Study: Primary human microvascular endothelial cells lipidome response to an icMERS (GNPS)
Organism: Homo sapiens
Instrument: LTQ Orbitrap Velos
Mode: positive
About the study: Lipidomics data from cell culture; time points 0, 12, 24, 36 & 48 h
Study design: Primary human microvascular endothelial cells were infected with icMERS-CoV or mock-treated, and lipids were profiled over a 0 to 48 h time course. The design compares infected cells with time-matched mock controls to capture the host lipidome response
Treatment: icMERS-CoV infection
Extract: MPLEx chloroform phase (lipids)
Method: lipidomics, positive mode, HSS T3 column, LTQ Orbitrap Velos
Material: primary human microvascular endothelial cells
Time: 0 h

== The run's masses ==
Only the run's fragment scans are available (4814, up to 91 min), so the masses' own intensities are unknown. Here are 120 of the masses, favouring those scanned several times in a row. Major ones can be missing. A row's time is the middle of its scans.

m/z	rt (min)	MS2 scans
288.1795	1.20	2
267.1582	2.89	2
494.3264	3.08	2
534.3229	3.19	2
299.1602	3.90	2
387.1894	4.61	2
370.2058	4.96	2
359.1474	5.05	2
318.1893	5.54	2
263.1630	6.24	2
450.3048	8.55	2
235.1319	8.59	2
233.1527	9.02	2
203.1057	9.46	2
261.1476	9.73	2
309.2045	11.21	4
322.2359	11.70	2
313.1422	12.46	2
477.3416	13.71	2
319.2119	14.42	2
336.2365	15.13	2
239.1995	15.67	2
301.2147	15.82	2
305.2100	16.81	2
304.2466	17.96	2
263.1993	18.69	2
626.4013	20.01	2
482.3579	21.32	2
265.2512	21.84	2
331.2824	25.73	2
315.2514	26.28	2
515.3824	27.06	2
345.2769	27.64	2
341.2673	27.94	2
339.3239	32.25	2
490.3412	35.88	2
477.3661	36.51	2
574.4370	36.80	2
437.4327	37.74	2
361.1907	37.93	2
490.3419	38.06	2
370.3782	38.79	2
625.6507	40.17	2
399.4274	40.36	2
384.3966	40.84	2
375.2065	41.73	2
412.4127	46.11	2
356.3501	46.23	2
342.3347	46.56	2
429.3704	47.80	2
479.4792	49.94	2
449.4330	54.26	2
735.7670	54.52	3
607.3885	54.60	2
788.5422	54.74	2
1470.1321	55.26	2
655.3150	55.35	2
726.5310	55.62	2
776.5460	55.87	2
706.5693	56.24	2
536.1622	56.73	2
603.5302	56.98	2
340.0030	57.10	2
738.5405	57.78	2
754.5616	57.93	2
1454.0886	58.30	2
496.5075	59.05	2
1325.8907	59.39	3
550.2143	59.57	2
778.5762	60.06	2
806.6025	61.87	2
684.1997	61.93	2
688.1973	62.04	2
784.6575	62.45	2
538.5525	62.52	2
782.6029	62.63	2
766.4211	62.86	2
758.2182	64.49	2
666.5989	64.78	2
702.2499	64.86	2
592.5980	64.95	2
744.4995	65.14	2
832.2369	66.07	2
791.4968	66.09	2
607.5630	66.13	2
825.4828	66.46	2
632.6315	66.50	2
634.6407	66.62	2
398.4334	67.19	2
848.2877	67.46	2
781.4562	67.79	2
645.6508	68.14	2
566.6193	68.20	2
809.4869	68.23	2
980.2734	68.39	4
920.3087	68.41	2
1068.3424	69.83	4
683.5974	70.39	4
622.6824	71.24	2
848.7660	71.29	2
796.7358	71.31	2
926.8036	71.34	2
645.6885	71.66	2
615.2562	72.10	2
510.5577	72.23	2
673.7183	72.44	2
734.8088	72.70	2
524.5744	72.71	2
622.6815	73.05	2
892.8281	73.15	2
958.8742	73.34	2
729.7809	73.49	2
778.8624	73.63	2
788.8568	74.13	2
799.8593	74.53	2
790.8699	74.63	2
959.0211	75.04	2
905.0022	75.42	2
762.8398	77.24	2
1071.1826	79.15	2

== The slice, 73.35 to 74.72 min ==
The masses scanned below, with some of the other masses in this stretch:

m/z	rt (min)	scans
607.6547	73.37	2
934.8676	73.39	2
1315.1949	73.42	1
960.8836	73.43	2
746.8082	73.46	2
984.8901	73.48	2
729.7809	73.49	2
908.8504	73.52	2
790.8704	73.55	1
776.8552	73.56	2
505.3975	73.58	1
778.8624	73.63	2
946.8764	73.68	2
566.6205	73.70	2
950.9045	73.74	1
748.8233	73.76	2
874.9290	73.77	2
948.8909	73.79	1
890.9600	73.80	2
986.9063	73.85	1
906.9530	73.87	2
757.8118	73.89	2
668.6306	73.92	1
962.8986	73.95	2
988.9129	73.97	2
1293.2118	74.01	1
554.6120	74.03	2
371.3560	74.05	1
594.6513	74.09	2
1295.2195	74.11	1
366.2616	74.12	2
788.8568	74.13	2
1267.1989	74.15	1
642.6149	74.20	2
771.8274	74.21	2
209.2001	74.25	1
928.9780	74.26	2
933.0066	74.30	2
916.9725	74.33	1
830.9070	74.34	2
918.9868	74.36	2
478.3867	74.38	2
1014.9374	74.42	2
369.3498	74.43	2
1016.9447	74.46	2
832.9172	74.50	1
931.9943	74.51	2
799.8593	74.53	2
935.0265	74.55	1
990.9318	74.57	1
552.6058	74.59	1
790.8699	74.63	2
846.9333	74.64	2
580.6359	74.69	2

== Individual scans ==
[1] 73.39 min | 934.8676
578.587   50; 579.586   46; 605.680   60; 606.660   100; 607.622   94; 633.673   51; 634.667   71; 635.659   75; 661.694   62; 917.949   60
Ion formula probably C59H114NO6+. What was isolated is the M+2 isotope of that ion.

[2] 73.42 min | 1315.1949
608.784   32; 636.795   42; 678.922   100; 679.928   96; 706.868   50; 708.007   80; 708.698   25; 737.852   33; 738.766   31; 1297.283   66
Ion formula probably C90H156NO4+. Another ion of the same compound would help confirm this. Much of the strong signal is not assigned to this ion.

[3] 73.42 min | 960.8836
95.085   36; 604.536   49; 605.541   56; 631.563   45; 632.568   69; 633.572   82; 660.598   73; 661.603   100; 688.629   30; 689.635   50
Composition C61H116NO6+; not identified further. What was isolated is the M+2 isotope of that ion.

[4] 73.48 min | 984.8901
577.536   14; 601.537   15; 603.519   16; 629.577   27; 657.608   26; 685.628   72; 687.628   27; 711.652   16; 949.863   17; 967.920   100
Composition C63H118NO6+; not identified further.

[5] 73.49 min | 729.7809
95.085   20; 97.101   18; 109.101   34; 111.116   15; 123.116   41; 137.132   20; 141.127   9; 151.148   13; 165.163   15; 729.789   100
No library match. Formula candidates: C51H101O+, score 0.88. If right, neutral C51H100O, [M+H]+. Small ions: 137.132 C10H17+, 123.116 C9H15+, 109.101 C8H13+, 97.101 C7H13+, 95.085 C7H11+.

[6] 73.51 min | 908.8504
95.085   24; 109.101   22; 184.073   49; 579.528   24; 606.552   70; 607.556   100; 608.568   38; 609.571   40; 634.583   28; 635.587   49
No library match. No formula scored well. Small ions: 109.101 C8H13+, 95.085 C7H11+.

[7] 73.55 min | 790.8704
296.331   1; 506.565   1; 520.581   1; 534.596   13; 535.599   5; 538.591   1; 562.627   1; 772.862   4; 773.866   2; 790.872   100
[M+H]+ of C54H111NO; a weak lead is N,N-dioctadecyloctadecan-1-amine oxide, CCCCCCCCCCCCCCCCCC[N+]([O-])(CCCCCCCCCCCCCCCCCC)CCCCCCCCCCCCCCCCCC or something close to it. (p = 0.60)

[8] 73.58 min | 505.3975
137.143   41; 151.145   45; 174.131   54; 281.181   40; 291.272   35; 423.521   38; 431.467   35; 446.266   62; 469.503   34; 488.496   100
Ion formula probably C30H53N2O4+. This scan alone may not settle the call.

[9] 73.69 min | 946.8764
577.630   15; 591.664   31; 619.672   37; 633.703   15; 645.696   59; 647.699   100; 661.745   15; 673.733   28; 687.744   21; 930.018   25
Ion formula probably C60H116NO6+.

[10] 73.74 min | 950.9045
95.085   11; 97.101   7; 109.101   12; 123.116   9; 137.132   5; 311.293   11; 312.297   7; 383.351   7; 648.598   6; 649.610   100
Ion formula probably C60H120NO6+.

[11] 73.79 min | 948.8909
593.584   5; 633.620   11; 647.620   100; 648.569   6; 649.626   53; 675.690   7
Composition C60H118NO6+; not identified further. This scan alone may not settle the call. (p = 0.95)

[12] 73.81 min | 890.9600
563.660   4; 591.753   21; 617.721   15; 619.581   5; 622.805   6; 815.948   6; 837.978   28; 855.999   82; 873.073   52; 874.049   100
Ion formula probably C60H124NO2+. This scan alone may not settle the call. Much of the strong signal is not assigned to this ion.

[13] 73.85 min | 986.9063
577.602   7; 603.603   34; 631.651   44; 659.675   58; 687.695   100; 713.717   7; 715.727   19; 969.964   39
Ion formula probably C63H120NO6+.

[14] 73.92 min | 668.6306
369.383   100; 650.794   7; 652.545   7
Ion formula probably C45H82NO2+. This scan alone may not settle the call. Much of the strong signal is not assigned to this ion.

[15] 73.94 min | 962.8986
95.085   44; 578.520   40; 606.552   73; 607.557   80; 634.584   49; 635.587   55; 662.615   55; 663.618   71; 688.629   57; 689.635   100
Composition C61H118NO6+; not identified further. What was isolated is the M+2 isotope of that ion.

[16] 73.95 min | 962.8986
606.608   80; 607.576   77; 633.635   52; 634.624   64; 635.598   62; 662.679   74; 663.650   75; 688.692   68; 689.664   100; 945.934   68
Ion formula probably C61H118NO6+. What was isolated is the M+2 isotope of that ion.

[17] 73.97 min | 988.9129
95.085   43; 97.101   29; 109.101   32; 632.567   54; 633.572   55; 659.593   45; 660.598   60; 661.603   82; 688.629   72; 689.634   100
Ion formula probably C63H120NO6+. What was isolated is the M+2 isotope of that ion.

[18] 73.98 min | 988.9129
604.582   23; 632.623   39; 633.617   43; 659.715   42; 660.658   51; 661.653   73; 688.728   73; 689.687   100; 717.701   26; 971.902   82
Ion formula probably C63H120NO6+. What was isolated is the M+2 isotope of that ion.

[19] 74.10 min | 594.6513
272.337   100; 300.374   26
Composition C40H84NO+; not identified further. This scan alone may not settle the call. Much of the strong signal is not assigned to this ion.

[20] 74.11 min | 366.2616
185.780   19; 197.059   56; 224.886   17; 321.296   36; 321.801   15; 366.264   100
Ion formula probably C21H36NO4+.

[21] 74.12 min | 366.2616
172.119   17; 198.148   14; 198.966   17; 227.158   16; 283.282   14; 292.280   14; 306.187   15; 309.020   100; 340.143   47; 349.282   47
Ion formula probably C21H36NO4+. This scan alone may not settle the call.

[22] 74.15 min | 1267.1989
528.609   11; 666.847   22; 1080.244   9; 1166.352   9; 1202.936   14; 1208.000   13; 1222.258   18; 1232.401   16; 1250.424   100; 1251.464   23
Ion formula probably C86H156NO4+. Another ion of the same compound would help confirm this. Much of the strong signal is not assigned to this ion.

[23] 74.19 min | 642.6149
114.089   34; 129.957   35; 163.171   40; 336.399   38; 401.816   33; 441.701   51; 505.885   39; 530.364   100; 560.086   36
Ion formula probably C43H80NO2+.

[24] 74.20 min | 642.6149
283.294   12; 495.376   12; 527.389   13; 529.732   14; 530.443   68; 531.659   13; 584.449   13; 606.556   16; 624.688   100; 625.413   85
Ion formula probably C43H80NO2+.

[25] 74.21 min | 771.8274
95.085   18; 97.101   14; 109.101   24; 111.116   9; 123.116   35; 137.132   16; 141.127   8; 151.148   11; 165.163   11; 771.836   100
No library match. No formula scored well. Small ions: 137.132 C10H17+, 123.116 C9H15+, 109.101 C8H13+, 97.101 C7H13+, 95.085 C7H11+.

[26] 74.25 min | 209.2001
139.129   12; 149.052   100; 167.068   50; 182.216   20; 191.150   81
Composition C13H25N2+; not identified further. This scan alone may not settle the call. Much of the strong signal is not assigned to this ion.

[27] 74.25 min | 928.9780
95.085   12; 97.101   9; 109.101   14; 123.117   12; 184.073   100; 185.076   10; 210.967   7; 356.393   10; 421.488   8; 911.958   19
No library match. No formula scored well. Small ions: 123.117 C9H15+, 109.101 C8H13+, 97.101 C7H13+, 95.085 C7H11+.

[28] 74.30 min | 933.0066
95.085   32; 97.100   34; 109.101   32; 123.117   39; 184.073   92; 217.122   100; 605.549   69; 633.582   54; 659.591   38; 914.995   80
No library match. No formula scored well. Mass differences fit H2O to 914.995. Small ions: 123.117 C9H15+, 109.101 C8H13+, 97.100 C7H13+, 95.085 C7H11+.

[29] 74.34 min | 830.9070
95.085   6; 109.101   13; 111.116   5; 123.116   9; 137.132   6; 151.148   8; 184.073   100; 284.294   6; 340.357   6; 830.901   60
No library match. No formula scored well. Small ions: 151.148 C11H19+, 137.132 C10H17+, 123.116 C9H15+, 109.101 C8H13+, 95.085 C7H11+.

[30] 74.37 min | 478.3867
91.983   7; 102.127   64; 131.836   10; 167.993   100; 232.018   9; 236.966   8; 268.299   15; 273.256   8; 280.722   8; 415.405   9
Ion formula probably C29H52NO4+.

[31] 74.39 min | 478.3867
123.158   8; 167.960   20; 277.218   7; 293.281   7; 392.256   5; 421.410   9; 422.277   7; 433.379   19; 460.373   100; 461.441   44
Ion formula probably C29H52NO4+. This scan alone may not settle the call.

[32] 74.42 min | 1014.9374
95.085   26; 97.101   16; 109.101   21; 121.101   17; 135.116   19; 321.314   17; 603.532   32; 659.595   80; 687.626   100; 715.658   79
[M+NH4]+ of TG 62:3, C65H120O6 (rule-based lipid annotation).

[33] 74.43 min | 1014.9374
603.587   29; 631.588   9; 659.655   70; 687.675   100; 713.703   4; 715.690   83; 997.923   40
Ion formula probably C65H124NO6+.

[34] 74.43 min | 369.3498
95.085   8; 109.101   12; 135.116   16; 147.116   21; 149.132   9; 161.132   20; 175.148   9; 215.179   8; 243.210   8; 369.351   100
Composition C27H45+; not identified further. (p = 1.00)

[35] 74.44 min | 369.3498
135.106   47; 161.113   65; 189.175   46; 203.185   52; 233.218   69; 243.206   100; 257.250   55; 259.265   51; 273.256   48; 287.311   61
Composition C27H45+; not identified further. This scan alone may not settle the call. Much of the strong signal is not assigned to this ion.

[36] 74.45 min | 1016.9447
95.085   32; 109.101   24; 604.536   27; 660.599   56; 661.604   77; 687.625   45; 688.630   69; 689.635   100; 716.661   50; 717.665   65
Ion formula probably C65H124NO6+. What was isolated is the M+2 isotope of that ion.

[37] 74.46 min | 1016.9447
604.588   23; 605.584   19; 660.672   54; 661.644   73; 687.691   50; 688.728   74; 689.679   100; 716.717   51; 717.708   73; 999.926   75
Ion formula probably C65H124NO6+. What was isolated is the M+2 isotope of that ion. (p = 0.83)

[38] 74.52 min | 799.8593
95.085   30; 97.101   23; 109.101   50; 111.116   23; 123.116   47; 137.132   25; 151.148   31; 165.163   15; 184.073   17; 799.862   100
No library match. No formula scored well. Small ions: 151.148 C11H19+, 137.132 C10H17+, 123.116 C9H15+, 109.101 C8H13+, 95.085 C7H11+.

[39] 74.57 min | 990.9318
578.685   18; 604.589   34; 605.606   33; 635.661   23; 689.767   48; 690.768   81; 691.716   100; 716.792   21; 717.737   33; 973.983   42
Ion formula probably C63H122NO6+. What was isolated is the M+2 isotope of that ion.

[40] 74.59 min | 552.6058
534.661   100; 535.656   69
Composition C37H78NO+; not identified further. This scan alone may not settle the call.

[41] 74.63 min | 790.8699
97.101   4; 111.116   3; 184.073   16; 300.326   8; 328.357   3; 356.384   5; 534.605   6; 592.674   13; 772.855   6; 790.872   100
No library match. No formula scored well. Small ions: 111.116 C8H15+, 97.101 C7H13+.

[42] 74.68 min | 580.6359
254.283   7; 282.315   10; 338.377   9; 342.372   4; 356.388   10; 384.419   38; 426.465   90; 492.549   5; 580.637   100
Composition C39H82NO+; not identified further. (p = 0.99)

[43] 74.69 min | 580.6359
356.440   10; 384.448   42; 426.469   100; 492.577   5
Composition C39H82NO+; not identified further. This scan alone may not settle the call.

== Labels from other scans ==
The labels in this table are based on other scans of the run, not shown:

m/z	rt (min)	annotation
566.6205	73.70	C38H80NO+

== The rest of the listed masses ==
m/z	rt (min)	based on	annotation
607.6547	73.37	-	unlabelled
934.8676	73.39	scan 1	perhaps an isotope peak of C59H114NO6+
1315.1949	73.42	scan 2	tentatively C90H156NO4+ (the spectrum may be mixed)
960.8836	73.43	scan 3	perhaps an isotope peak of C61H116NO6+
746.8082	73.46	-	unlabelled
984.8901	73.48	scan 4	probably C63H118NO6+
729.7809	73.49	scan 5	unlabelled
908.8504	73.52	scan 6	unlabelled
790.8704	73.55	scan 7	tentatively N,N-dioctadecyloctadecan-1-amine oxide or an isomer, C54H111NO [M+H]+, usually a lab contaminant
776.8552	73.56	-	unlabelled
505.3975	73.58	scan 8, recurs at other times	tentatively C30H53N2O4+ (perhaps background, or a peak's tail)
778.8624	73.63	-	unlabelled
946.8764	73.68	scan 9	tentatively C60H116NO6+
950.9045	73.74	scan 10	tentatively C60H120NO6+
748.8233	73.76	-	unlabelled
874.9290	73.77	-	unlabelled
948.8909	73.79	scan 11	probably C60H118NO6+
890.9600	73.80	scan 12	tentatively C60H124NO2+ (the spectrum may be mixed)
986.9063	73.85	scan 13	tentatively C63H120NO6+
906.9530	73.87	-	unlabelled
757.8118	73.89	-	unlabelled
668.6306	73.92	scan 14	tentatively C45H82NO2+ (the spectrum may be mixed)
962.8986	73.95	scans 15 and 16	perhaps an isotope peak of C61H118NO6+
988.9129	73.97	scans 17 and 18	perhaps an isotope peak of C63H120NO6+
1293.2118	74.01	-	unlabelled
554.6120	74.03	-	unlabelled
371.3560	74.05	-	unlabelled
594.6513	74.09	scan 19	probably C40H84NO+ (the spectrum may be mixed)
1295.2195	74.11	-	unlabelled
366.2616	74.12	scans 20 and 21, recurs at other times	tentatively C21H36NO4+ (perhaps background, or a peak's tail)
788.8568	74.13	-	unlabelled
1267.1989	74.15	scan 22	tentatively C86H156NO4+ (the spectrum may be mixed)
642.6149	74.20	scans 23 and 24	tentatively C43H80NO2+
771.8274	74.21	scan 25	unlabelled
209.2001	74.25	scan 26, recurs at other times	probably C13H25N2+ (the spectrum may be mixed) (perhaps background, or a peak's tail)
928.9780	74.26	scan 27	unlabelled
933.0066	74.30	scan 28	unlabelled
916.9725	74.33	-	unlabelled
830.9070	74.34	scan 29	unlabelled
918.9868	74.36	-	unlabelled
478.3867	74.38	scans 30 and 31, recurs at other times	tentatively C29H52NO4+ (perhaps background, or a peak's tail)
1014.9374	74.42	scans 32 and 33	TG 62:3, C65H120O6 [M+NH4]+
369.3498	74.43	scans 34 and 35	C27H45+
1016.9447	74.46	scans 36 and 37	perhaps an isotope peak of C65H124NO6+
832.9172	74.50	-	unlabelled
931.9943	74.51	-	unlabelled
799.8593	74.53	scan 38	unlabelled
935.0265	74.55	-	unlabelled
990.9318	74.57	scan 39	perhaps an isotope peak of C63H122NO6+
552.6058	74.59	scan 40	probably C37H78NO+
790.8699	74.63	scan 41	unlabelled
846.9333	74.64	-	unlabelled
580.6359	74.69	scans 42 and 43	C39H82NO+